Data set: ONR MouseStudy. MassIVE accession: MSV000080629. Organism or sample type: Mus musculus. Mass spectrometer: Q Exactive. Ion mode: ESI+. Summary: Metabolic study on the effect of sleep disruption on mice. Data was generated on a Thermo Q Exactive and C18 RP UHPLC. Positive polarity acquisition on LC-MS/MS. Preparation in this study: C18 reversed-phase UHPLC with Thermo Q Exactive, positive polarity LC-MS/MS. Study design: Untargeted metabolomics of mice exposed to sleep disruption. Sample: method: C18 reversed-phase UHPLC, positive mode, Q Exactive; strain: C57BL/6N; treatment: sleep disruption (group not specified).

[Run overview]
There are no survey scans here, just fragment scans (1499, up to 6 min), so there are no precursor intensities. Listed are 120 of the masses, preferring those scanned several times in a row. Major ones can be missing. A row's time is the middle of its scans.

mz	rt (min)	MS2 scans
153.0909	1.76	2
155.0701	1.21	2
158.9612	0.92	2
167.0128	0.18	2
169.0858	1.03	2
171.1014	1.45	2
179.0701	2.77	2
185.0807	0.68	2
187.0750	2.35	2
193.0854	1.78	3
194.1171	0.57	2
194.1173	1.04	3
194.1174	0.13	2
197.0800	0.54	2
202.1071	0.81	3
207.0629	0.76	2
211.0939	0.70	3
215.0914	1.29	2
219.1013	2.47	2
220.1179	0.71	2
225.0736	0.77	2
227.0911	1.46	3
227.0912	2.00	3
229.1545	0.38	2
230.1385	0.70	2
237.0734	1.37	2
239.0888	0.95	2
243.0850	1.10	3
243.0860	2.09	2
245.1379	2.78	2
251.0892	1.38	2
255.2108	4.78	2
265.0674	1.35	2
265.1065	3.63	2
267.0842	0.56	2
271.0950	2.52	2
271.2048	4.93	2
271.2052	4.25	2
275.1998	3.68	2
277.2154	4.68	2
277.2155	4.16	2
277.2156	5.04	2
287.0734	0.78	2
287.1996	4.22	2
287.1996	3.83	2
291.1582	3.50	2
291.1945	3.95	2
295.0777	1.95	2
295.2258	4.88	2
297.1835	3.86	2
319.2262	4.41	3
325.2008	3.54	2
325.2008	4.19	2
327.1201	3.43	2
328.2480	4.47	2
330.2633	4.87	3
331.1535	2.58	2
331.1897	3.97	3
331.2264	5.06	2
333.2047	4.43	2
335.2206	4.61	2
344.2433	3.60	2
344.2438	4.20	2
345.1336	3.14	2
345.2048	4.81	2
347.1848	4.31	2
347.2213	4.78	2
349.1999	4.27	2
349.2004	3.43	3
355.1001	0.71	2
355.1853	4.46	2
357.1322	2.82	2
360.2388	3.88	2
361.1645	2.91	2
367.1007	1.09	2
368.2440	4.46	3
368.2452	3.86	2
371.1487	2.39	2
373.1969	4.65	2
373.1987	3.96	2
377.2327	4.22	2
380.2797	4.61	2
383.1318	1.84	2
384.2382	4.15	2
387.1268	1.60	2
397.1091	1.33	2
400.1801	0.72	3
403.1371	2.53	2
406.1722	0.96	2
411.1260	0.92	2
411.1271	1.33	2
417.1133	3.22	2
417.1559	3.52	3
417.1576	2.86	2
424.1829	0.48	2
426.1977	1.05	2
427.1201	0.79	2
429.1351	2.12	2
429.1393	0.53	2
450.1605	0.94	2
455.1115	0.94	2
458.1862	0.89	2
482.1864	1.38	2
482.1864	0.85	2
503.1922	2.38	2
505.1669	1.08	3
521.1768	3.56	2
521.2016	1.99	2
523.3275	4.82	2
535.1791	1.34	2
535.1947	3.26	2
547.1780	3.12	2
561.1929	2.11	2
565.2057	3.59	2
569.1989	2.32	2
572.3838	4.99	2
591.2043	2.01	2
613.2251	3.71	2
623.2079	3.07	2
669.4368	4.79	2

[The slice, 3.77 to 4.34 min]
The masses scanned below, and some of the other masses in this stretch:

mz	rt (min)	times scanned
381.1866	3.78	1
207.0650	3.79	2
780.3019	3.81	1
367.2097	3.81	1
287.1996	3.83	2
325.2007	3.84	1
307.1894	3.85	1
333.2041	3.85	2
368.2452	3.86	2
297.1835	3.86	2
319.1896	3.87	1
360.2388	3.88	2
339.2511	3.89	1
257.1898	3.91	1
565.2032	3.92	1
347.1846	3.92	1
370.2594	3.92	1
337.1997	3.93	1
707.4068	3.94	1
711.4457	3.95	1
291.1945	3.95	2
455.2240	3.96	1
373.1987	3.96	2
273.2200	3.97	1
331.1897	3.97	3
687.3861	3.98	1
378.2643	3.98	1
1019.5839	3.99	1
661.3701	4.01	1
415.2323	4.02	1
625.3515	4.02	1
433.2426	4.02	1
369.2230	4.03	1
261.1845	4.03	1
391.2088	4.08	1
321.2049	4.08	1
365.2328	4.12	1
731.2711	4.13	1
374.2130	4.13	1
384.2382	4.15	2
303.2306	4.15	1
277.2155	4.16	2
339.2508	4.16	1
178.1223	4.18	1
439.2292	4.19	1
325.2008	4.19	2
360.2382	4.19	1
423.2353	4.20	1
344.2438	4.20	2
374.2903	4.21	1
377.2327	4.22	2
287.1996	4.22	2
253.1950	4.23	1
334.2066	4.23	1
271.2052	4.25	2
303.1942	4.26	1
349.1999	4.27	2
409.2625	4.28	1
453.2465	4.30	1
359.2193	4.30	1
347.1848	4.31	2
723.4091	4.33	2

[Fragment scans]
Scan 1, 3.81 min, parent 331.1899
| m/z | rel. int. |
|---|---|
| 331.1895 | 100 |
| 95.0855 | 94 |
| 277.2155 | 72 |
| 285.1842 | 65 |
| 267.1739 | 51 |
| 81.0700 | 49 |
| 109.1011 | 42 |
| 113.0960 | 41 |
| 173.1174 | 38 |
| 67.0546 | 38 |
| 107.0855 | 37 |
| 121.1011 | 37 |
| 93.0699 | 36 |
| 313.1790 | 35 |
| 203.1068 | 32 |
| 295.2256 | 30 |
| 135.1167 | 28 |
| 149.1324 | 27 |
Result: Composition C20H27O4+; not identified further.
Peak assignments:
  331.1895 C20H27O4+ precursor
  313.1790 C20H25O3+ (loss of H2O)
  285.1842 C19H25O2+ (loss of CH2O2)
  267.1739 C19H23O+ (loss of CH2O2 + H2O)
  203.1068 C13H15O2+
  173.1174 C9H17O3+
  149.1324 C11H17+
  135.1167 C10H15+
  121.1011 C9H13+
  113.0960 C7H13O+
  109.1011 C8H13+
  107.0855 C8H11+
  95.0855 C7H11+
  93.0699 C7H9+
  81.0700 C6H9+
  67.0546 C5H7+

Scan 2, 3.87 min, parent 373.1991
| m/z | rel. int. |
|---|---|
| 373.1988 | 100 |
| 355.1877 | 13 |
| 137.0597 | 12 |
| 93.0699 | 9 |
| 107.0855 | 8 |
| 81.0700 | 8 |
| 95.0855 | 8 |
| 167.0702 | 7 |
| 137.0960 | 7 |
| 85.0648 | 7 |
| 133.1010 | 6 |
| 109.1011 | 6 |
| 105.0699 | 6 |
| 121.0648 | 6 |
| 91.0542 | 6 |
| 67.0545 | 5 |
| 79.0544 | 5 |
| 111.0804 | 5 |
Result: C20H30NaO5+; most likely C20H30O5 as [M+Na]+. No structure assigned. This scan alone may not settle the call.
Peak assignments:
  373.1988 C20H30NaO5+ precursor
  355.1877 C20H28NaO4+ (loss of H2O)
  167.0702 C9H11O3+
  137.0960 C9H13O+
  133.1010 C10H13+
  111.0804 C7H11O+
  109.1011 C8H13+
  107.0855 C8H11+
  105.0699 C8H9+
  95.0855 C7H11+
  93.0699 C7H9+
  91.0542 C7H7+
  85.0648 C5H9O+
  81.0700 C6H9+
  79.0544 C6H7+
  67.0545 C5H7+

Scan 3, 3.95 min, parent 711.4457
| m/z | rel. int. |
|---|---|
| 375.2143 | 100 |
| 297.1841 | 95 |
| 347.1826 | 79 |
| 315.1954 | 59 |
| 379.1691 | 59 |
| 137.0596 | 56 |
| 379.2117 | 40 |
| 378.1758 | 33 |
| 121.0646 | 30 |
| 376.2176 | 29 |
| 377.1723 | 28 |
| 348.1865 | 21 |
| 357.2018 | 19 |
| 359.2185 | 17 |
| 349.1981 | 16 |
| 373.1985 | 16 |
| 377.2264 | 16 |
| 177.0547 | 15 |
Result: No confident match or formula.

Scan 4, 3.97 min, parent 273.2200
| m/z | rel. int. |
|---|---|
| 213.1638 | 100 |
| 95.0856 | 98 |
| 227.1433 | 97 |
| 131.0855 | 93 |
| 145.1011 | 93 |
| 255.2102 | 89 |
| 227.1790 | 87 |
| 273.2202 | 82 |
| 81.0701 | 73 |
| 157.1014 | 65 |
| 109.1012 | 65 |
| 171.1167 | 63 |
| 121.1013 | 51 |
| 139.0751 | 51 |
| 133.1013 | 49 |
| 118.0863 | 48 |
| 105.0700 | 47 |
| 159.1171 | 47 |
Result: Composition C19H29O+; not identified further.
Peak assignments:
  273.2202 C19H29O+ precursor
  255.2102 C19H27+ (loss of H2O)
  227.1790 C17H23+ (loss of C2H6O)
  213.1638 C16H21+ (loss of C3H8O)
  171.1167 C13H15+
  159.1171 C12H15+
  157.1014 C12H13+
  145.1011 C11H13+
  133.1013 C10H13+
  131.0855 C10H11+
  121.1013 C9H13+
  109.1012 C8H13+
  105.0700 C8H9+
  95.0856 C7H11+
  81.0701 C6H9+

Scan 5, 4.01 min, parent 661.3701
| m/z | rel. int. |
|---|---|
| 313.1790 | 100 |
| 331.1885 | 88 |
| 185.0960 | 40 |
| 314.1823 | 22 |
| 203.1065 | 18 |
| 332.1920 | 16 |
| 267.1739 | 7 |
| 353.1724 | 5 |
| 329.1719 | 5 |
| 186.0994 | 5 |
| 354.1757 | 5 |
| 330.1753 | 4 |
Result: Composition C40H53O8+; not identified further.
Peak assignments:
  313.1790 C20H25O3+
  267.1739 C19H23O+
  203.1065 C13H15O2+
  185.0960 C13H13O+

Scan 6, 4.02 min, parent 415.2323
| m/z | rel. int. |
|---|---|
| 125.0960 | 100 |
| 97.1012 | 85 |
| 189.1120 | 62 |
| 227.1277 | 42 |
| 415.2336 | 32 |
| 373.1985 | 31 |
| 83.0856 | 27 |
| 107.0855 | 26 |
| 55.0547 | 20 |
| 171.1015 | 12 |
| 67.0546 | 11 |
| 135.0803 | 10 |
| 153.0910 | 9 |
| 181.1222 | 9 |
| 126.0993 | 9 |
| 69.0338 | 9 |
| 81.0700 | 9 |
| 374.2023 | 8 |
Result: Composition C21H35O8+; not identified further.
Peak assignments:
  415.2336 C21H35O8+ precursor
  227.1277 C12H19O4+
  189.1120 C9H17O4+
  181.1222 C11H17O2+
  171.1015 C9H15O3+
  153.0910 C9H13O2+
  135.0803 C9H11O+
  125.0960 C8H13O+
  107.0855 C8H11+
  97.1012 C7H13+
  83.0856 C6H11+
  81.0700 C6H9+
  69.0338 C4H5O+
  67.0546 C5H7+
  55.0547 C4H7+

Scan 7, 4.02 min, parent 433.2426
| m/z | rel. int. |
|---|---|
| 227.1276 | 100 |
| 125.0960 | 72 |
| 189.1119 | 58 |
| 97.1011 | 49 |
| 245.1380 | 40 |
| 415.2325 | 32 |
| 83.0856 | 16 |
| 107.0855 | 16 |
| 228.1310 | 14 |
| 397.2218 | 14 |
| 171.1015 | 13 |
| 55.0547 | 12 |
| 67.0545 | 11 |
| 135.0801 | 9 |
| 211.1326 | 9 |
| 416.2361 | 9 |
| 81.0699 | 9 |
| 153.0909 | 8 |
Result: Best ion formula, uncertain: C21H37O9+.
Peak assignments:
  415.2325 C21H35O8+ (loss of H2O)
  397.2218 C21H33O7+ (loss of 2 H2O)
  245.1380 C12H21O5+
  227.1276 C12H19O4+
  211.1326 C12H19O3+
  189.1119 C9H17O4+
  171.1015 C9H15O3+
  153.0909 C9H13O2+
  135.0801 C9H11O+
  125.0960 C8H13O+
  107.0855 C8H11+
  97.1011 C7H13+
  83.0856 C6H11+
  81.0699 C6H9+
  67.0545 C5H7+
  55.0547 C4H7+

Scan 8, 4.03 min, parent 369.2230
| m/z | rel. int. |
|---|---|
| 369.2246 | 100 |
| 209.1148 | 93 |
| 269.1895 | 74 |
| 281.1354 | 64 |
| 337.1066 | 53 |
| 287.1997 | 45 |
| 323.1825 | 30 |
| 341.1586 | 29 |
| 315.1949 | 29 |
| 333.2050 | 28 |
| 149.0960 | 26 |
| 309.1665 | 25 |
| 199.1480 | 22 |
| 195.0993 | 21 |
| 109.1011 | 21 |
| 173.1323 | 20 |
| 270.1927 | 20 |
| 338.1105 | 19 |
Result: C18H34NaO6+; most likely C18H34O6 as [M+Na]+. No structure assigned.
Peak assignments:
  369.2246 C18H34NaO6+ precursor
  323.1825 C16H28NaO5+ (loss of C2H6O)
  309.1665 C15H26NaO5+ (loss of C3H8O)
  281.1354 C13H22NaO5+ (loss of C5H12O)
  209.1148 C10H18NaO3+
  199.1480 C15H19+
  195.0993 C9H16NaO3+
  173.1323 C13H17+
  149.0960 C10H13O+
  109.1011 C8H13+

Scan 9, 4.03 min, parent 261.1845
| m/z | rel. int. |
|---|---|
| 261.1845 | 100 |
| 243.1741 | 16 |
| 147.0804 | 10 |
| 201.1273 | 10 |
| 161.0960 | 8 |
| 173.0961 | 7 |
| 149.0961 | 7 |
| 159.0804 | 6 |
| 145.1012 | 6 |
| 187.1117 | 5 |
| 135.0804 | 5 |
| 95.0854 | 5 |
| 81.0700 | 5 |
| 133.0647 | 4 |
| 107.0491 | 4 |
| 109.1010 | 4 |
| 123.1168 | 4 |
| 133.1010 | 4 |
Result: C17H25O2+; most likely C17H24O2 as [M+H]+. No structure assigned.
Peak assignments:
  261.1845 C17H25O2+ precursor
  243.1741 C17H23O+ (loss of H2O)
  201.1273 C14H17O+ (loss of C3H8O)
  187.1117 C13H15O+ (loss of C4H10O)
  173.0961 C12H13O+ (loss of C5H12O)
  161.0960 C11H13O+
  159.0804 C11H11O+
  149.0961 C10H13O+
  147.0804 C10H11O+
  145.1012 C11H13+
  135.0804 C9H11O+
  133.1010 C10H13+
  133.0647 C9H9O+
  123.1168 C9H15+
  109.1010 C8H13+
  107.0491 C7H7O+
  95.0854 C7H11+
  81.0700 C6H9+

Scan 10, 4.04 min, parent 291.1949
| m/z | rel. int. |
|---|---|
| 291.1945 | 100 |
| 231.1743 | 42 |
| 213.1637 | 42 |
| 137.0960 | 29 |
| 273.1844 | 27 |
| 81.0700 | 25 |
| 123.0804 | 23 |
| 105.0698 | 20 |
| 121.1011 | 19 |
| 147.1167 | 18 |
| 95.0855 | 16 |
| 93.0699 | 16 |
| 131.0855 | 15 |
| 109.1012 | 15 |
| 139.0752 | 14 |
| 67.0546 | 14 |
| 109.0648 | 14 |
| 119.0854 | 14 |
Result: Composition C18H27O3+; not identified further.
Peak assignments:
  291.1945 C18H27O3+ precursor
  273.1844 C18H25O2+ (loss of H2O)
  231.1743 C16H23O+ (loss of C2H4O2)
  213.1637 C16H21+ (loss of C2H6O3)
  147.1167 C11H15+
  139.0752 C8H11O2+
  137.0960 C9H13O+
  131.0855 C10H11+
  123.0804 C8H11O+
  121.1011 C9H13+
  119.0854 C9H11+
  109.1012 C8H13+
  109.0648 C7H9O+
  105.0698 C8H9+
  95.0855 C7H11+
  93.0699 C7H9+
  81.0700 C6H9+
  67.0546 C5H7+

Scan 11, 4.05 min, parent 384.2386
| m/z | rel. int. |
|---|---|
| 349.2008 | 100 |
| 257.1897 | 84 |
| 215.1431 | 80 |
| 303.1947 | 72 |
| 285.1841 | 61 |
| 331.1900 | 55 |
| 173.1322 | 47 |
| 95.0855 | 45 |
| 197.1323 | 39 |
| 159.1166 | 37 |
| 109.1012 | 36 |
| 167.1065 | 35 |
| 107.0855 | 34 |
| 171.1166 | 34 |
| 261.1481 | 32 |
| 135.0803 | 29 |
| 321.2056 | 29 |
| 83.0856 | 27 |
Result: Best ion formula, uncertain: C20H34NO6+. This scan alone may not settle the call.
Peak assignments:
  349.2008 C20H29O5+ (loss of H2O + NH3)
  331.1900 C20H27O4+ (loss of 2 H2O + NH3)
  321.2056 C19H29O4+ (loss of CH5NO2)
  303.1947 C19H27O3+
  285.1841 C19H25O2+
  257.1897 C18H25O+
  197.1323 C15H17+
  173.1322 C13H17+
  171.1166 C13H15+
  167.1065 C10H15O2+
  159.1166 C12H15+
  135.0803 C9H11O+
  109.1012 C8H13+
  107.0855 C8H11+
  95.0855 C7H11+
  83.0856 C6H11+

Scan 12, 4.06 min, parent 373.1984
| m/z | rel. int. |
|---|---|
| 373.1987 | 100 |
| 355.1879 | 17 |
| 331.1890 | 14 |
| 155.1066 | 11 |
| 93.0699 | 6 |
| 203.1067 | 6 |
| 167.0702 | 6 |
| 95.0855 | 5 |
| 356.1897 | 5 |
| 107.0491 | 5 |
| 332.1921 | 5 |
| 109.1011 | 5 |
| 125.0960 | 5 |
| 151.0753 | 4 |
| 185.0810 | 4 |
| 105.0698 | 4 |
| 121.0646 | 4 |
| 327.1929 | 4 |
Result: C20H30NaO5+; most likely C20H30O5 as [M+Na]+. No structure assigned.
Peak assignments:
  373.1987 C20H30NaO5+ precursor
  355.1879 C20H28NaO4+ (loss of H2O)
  331.1890 C18H28NaO4+ (loss of C2H2O)
  327.1929 C19H28NaO3+ (loss of CH2O2)
  203.1067 C13H15O2+
  185.0810 C9H13O4+
  167.0702 C9H11O3+
  155.1066 C9H15O2+
  151.0753 C9H11O2+
  125.0960 C8H13O+
  109.1011 C8H13+
  107.0491 C7H7O+
  105.0698 C8H9+
  95.0855 C7H11+
  93.0699 C7H9+

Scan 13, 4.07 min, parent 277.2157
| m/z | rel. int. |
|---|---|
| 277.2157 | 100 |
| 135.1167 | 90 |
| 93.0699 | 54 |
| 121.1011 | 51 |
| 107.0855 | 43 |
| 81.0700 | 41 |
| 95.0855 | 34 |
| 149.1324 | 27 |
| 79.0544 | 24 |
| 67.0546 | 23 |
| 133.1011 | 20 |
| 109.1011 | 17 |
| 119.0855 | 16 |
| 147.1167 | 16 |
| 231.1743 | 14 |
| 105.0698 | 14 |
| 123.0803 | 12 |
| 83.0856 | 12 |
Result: Composition C18H29O2+; not identified further.
Peak assignments:
  277.2157 C18H29O2+ precursor
  231.1743 C16H23O+ (loss of C2H6O)
  149.1324 C11H17+
  147.1167 C11H15+
  135.1167 C10H15+
  133.1011 C10H13+
  123.0803 C8H11O+
  121.1011 C9H13+
  119.0855 C9H11+
  109.1011 C8H13+
  107.0855 C8H11+
  105.0698 C8H9+
  95.0855 C7H11+
  93.0699 C7H9+
  83.0856 C6H11+
  81.0700 C6H9+
  79.0544 C6H7+
  67.0546 C5H7+

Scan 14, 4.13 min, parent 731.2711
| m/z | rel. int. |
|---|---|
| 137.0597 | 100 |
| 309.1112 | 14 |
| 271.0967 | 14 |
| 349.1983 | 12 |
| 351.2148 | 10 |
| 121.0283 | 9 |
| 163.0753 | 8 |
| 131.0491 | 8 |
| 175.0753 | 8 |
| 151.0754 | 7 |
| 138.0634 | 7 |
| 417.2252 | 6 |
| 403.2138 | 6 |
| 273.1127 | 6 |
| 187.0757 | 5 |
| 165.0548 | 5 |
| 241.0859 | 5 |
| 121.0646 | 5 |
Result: C40H43O13+; most likely C40H42O13 as [M+H]+. No structure assigned.
Peak assignments:
  417.2252 C24H33O6+
  351.2148 C20H31O5+
  309.1112 C19H17O4+
  273.1127 C16H17O4+
  271.0967 C16H15O4+
  241.0859 C15H13O3+
  187.0757 C12H11O2+
  175.0753 C11H11O2+
  165.0548 C9H9O3+
  163.0753 C10H11O2+
  151.0754 C9H11O2+
  131.0491 C9H7O+
  121.0283 C7H5O2+

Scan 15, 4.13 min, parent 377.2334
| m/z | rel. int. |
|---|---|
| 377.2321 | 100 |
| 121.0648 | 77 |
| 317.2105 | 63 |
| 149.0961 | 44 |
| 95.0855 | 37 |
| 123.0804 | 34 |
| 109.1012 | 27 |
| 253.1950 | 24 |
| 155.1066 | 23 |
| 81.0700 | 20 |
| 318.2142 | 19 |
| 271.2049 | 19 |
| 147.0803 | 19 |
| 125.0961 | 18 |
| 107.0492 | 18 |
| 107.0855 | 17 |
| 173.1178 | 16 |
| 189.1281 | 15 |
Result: Best ion formula, uncertain: C22H33O5+.
Peak assignments:
  377.2321 C22H33O5+ precursor
  317.2105 C20H29O3+ (loss of C2H4O2)
  271.2049 C19H27O+
  253.1950 C19H25+
  189.1281 C13H17O+
  173.1178 C9H17O3+
  155.1066 C9H15O2+
  149.0961 C10H13O+
  147.0803 C10H11O+
  125.0961 C8H13O+
  123.0804 C8H11O+
  109.1012 C8H13+
  107.0855 C8H11+
  107.0492 C7H7O+
  95.0855 C7H11+
  81.0700 C6H9+

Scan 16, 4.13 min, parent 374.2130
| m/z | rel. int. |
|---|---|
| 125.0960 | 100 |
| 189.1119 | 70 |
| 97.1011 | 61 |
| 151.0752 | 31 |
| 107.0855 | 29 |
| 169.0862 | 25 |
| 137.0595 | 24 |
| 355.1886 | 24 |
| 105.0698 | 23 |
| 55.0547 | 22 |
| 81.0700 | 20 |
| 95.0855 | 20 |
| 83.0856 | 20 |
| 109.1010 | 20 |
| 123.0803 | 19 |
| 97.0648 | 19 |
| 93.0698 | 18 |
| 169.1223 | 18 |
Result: Low-mass fragments fit 169.1223 C10H17O2+, 125.0960 C8H13O+, 123.0803 C8H11O+, 109.1010 C8H13+, 107.0855 C8H11+, 105.0698 C8H9+, 97.1011 C7H13+, 97.0648 C6H9O+, 95.0855 C7H11+, 93.0698 C7H9+, 83.0856 C6H11+, 81.0700 C6H9+, 55.0547 C4H7+.

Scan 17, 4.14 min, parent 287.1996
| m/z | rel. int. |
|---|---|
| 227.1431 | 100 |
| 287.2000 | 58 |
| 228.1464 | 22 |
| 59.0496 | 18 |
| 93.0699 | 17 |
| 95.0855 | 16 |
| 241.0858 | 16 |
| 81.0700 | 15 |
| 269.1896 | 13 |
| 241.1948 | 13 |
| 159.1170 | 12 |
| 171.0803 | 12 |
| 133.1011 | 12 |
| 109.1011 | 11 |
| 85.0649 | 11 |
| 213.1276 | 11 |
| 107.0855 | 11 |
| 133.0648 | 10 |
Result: Composition C19H27O2+; not identified further.
Peak assignments:
  287.2000 C19H27O2+ precursor
  269.1896 C19H25O+ (loss of H2O)
  241.1948 C18H25+ (loss of CH2O2)
  227.1431 C16H19O+ (loss of C3H8O)
  213.1276 C15H17O+ (loss of C4H10O)
  171.0803 C12H11O+
  159.1170 C12H15+
  133.1011 C10H13+
  133.0648 C9H9O+
  109.1011 C8H13+
  107.0855 C8H11+
  95.0855 C7H11+
  93.0699 C7H9+
  85.0649 C5H9O+
  81.0700 C6H9+
  59.0496 C3H7O+

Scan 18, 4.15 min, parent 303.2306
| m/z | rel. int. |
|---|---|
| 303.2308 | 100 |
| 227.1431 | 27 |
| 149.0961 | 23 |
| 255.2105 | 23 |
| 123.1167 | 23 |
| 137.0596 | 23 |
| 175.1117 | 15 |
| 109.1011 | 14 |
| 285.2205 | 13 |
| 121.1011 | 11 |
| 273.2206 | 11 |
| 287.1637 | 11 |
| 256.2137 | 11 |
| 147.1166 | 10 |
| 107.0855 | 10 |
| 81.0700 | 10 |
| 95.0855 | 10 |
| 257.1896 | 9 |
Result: Composition C20H31O2+; not identified further.
Peak assignments:
  303.2308 C20H31O2+ precursor
  285.2205 C20H29O+ (loss of H2O)
  273.2206 C19H29O+ (loss of CH2O)
  257.1896 C18H25O+ (loss of C2H6O)
  255.2105 C19H27+ (loss of CH4O2)
  175.1117 C12H15O+
  149.0961 C10H13O+
  147.1166 C11H15+
  123.1167 C9H15+
  121.1011 C9H13+
  109.1011 C8H13+
  107.0855 C8H11+
  95.0855 C7H11+
  81.0700 C6H9+

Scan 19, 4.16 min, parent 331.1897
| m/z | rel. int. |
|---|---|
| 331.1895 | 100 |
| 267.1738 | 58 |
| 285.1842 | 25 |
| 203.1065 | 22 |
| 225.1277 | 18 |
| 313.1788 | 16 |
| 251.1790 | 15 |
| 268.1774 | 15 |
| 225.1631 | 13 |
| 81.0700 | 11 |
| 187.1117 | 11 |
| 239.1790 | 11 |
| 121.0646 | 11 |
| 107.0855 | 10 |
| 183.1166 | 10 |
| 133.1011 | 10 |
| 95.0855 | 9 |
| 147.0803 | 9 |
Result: Composition C20H27O4+; not identified further.
Peak assignments:
  331.1895 C20H27O4+ precursor
  313.1788 C20H25O3+ (loss of H2O)
  285.1842 C19H25O2+ (loss of CH2O2)
  267.1738 C19H23O+ (loss of CH2O2 + H2O)
  251.1790 C19H23+ (loss of CH4O4)
  239.1790 C18H23+ (loss of C2H4O4)
  225.1631 C17H21+
  225.1277 C16H17O+
  203.1065 C13H15O2+
  187.1117 C13H15O+
  183.1166 C14H15+
  147.0803 C10H11O+
  133.1011 C10H13+
  107.0855 C8H11+
  95.0855 C7H11+
  81.0700 C6H9+

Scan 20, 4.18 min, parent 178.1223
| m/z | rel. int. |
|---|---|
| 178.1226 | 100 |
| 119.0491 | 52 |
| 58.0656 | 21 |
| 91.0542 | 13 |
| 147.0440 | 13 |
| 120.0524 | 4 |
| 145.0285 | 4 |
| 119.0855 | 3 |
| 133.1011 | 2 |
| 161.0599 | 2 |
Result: Composition C11H16NO+; not identified further.
Structure candidates for C11H16NO [M]+, most likely first:
  (2-formylphenyl)methyl-trimethylazanium, C[N+](C)(C)Cc1ccccc1C=O: 16%
  trimethyl(phenacyl)azanium, C[N+](C)(C)CC(=O)c1ccccc1: 9%
  (3-formylphenyl)methyl-trimethylazanium, C[N+](C)(C)Cc1cccc(C=O)c1: 6%
  not listed: 69%
Peak assignments:
  178.1226 C11H16NO+ precursor
  133.1011 C10H13+ (loss of CH3NO)
  119.0855 C9H11+ (loss of C2H5NO)
  119.0491 C8H7O+ (loss of C3H9N)
  91.0542 C7H7+ (loss of C4H9NO)
  58.0656 C3H8N+

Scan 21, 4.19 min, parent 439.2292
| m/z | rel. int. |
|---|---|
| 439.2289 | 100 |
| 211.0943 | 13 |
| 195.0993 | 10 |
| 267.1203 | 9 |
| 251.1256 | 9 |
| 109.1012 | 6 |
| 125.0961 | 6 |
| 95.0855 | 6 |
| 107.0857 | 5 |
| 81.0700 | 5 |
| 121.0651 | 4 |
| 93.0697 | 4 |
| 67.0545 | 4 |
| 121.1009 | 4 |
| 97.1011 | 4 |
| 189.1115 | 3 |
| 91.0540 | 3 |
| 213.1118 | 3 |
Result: C21H36NaO8+; most likely C21H36O8 as [M+Na]+. No structure assigned.
Peak assignments:
  439.2289 C21H36NaO8+ precursor
  267.1203 C12H20NaO5+
  251.1256 C12H20NaO4+
  213.1118 C11H17O4+
  211.0943 C9H16NaO4+
  195.0993 C9H16NaO3+
  189.1115 C9H17O4+
  125.0961 C8H13O+
  121.1009 C9H13+
  109.1012 C8H13+
  107.0857 C8H11+
  97.1011 C7H13+
  95.0855 C7H11+
  93.0697 C7H9+
  91.0540 C7H7+
  81.0700 C6H9+
  67.0545 C5H7+

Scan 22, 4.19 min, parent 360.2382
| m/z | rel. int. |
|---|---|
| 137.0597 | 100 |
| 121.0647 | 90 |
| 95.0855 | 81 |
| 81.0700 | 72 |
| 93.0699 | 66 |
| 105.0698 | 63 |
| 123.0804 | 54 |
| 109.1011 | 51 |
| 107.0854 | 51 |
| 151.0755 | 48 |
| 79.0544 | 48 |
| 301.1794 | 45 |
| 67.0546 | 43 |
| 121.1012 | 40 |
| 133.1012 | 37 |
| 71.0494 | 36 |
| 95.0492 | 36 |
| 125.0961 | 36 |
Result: Best ion formula, uncertain: C18H34NO6+. This ion alone may not settle the call.
Peak assignments:
  151.0755 C9H11O2+
  133.1012 C10H13+
  125.0961 C8H13O+
  123.0804 C8H11O+
  121.1012 C9H13+
  109.1011 C8H13+
  107.0854 C8H11+
  105.0698 C8H9+
  95.0855 C7H11+
  95.0492 C6H7O+
  93.0699 C7H9+
  81.0700 C6H9+
  79.0544 C6H7+
  71.0494 C4H7O+
  67.0546 C5H7+

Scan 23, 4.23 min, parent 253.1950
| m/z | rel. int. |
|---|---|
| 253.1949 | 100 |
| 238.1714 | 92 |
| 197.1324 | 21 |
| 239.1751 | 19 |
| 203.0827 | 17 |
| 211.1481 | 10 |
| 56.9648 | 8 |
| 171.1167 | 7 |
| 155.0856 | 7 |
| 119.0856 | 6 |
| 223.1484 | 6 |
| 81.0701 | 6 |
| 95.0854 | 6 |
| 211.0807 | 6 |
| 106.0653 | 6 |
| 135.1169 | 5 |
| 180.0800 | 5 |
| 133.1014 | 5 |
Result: Composition C19H25+; not identified further.
Peak assignments:
  253.1949 C19H25+ precursor
  238.1714 C18H22+•
  223.1484 C17H19+ (loss of C2H6)
  211.1481 C16H19+ (loss of C3H6)
  197.1324 C15H17+ (loss of C4H8)
  171.1167 C13H15+ (loss of C6H10)
  155.0856 C12H11+ (loss of C7H14)
  135.1169 C10H15+
  133.1014 C10H13+
  119.0856 C9H11+
  95.0854 C7H11+
  81.0701 C6H9+

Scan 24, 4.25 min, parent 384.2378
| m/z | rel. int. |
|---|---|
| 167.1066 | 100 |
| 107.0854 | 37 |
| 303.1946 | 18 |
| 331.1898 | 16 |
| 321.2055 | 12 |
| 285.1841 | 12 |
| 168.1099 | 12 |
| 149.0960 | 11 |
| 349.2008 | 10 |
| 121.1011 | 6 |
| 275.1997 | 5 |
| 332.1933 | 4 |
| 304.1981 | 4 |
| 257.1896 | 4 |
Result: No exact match. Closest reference: 9-hydroxy-7-(2-hydroxypropan-2-yl)-1,4a-dimethyl-2,3,4,9,10,10a-hexahydrophenanthrene-1-carboxylic acid, CC(C)(O)c1ccc2c(c1)C(O)CC1C(C)(C(=O)O)CCCC21C ([M+NH4]+ 350.2326), shifted by +34.0055 (+H2O2). Ion C20H34NO6+, neutral C20H30O6. Reads as two hydroxyls across a double bond. Treat the relationship as a lead only.
Peak assignments:
  349.2008 C20H29O5+ (loss of H2O + NH3)
  331.1898 C20H27O4+ (loss of 2 H2O + NH3)
  321.2055 C19H29O4+ (loss of CH5NO2)
  303.1946 C19H27O3+
  285.1841 C19H25O2+
  275.1997 C18H27O2+
  167.1066 C10H15O2+
  149.0960 C10H13O+
  121.1011 C9H13+
  107.0854 C8H11+

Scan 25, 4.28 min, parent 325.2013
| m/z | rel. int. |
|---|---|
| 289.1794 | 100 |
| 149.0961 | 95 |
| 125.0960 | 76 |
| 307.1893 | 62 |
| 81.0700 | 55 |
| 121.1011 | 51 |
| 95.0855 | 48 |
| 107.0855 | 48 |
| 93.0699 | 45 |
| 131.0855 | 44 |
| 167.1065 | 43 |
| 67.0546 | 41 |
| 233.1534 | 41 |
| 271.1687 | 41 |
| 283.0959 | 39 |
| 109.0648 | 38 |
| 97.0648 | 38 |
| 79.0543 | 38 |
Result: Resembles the [M+H-2H2O]+ spectrum of FA 18:2;O3 (m/z 293.2111); the precursor differs by +O2. Ion formula C18H29O5+. The formula is firmer than the structure.
Peak assignments:
  307.1893 C18H27O4+ (loss of H2O)
  289.1794 C18H25O3+ (loss of 2 H2O)
  271.1687 C18H23O2+ (loss of 3 H2O)
  167.1065 C10H15O2+
  149.0961 C10H13O+
  131.0855 C10H11+
  125.0960 C8H13O+
  121.1011 C9H13+
  109.0648 C7H9O+
  107.0855 C8H11+
  97.0648 C6H9O+
  95.0855 C7H11+
  93.0699 C7H9+
  81.0700 C6H9+
  79.0543 C6H7+
  67.0546 C5H7+

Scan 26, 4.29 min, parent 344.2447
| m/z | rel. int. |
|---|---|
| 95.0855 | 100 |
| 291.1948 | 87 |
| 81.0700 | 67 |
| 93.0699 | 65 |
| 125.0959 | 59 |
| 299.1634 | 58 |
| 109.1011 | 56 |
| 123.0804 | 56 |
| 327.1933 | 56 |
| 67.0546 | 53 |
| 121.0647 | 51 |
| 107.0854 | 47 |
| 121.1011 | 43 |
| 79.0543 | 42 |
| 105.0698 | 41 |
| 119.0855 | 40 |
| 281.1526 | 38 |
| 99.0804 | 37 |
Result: Composition C18H34NO5+; not identified further.
Peak assignments:
  291.1948 C18H27O3+ (loss of 2 H2O + NH3)
  125.0959 C8H13O+
  123.0804 C8H11O+
  121.1011 C9H13+
  119.0855 C9H11+
  109.1011 C8H13+
  107.0854 C8H11+
  105.0698 C8H9+
  99.0804 C6H11O+
  95.0855 C7H11+
  93.0699 C7H9+
  81.0700 C6H9+
  79.0543 C6H7+
  67.0546 C5H7+

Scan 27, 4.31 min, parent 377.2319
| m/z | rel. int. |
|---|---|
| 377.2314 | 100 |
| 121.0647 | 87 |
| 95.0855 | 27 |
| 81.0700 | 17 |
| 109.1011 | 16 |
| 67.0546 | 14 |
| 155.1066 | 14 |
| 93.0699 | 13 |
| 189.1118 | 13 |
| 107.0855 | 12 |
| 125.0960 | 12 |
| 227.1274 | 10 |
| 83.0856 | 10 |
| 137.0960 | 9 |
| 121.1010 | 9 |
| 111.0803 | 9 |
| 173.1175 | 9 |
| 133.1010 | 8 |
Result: Best ion formula, uncertain: C22H33O5+.
Peak assignments:
  377.2314 C22H33O5+ precursor
  227.1274 C12H19O4+
  189.1118 C9H17O4+
  173.1175 C9H17O3+
  155.1066 C9H15O2+
  137.0960 C9H13O+
  133.1010 C10H13+
  125.0960 C8H13O+
  121.1010 C9H13+
  111.0803 C7H11O+
  109.1011 C8H13+
  107.0855 C8H11+
  95.0855 C7H11+
  93.0699 C7H9+
  83.0856 C6H11+
  81.0700 C6H9+
  67.0546 C5H7+

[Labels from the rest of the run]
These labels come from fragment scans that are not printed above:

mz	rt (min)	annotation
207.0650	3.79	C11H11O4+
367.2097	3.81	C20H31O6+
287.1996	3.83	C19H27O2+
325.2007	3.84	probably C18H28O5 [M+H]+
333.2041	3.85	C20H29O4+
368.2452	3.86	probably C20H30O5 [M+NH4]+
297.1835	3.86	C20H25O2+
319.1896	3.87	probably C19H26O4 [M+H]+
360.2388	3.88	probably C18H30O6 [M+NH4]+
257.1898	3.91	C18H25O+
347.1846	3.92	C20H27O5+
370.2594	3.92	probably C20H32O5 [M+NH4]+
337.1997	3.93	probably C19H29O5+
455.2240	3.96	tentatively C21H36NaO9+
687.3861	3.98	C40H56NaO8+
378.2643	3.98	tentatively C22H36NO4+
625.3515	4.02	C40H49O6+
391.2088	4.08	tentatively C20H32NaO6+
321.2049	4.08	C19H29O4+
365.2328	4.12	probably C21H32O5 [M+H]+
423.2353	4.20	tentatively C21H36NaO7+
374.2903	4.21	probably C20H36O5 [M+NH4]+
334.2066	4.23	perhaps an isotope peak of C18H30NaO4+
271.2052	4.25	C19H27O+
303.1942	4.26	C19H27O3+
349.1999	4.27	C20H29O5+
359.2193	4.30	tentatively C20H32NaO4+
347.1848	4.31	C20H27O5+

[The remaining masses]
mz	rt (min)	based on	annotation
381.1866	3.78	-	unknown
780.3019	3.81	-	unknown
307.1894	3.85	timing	probably [M+H-H2O]+ of the molecule that gives 325.2007 (C18H28O5)
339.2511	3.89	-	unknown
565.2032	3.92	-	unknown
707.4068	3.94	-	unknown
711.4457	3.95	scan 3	unknown
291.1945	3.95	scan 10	C18H27O3+
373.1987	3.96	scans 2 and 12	probably C20H30O5 [M+Na]+
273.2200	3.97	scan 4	C19H29O+
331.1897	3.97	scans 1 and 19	C20H27O4+
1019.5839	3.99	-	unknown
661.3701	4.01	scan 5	C40H53O8+
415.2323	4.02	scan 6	C21H35O8+
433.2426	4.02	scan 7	tentatively C21H37O9+
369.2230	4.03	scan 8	probably C18H34O6 [M+Na]+
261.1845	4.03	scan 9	probably C17H24O2 [M+H]+
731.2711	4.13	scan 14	probably C40H42O13 [M+H]+
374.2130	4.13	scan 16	unknown
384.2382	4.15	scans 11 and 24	probably C20H30O6 [M+NH4]+
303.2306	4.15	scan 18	C20H31O2+
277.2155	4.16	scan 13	C18H29O2+
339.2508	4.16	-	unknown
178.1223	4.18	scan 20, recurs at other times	C11H16NO+ (perhaps background, or a peak's tail)
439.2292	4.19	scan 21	probably C21H36O8 [M+Na]+
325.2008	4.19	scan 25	C18H29O5+
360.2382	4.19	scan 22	tentatively C18H34NO6+
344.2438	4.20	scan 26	C18H34NO5+
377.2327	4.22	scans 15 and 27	tentatively C22H33O5+
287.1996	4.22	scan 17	C19H27O2+
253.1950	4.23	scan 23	C19H25+
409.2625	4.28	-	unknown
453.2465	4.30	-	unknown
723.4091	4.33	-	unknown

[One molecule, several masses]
- At 3.84 min, 2 masses probably come from one molecule, C18H28O5: 325.2007 [M+H]+ and 307.1894 [M+H-H2O]+.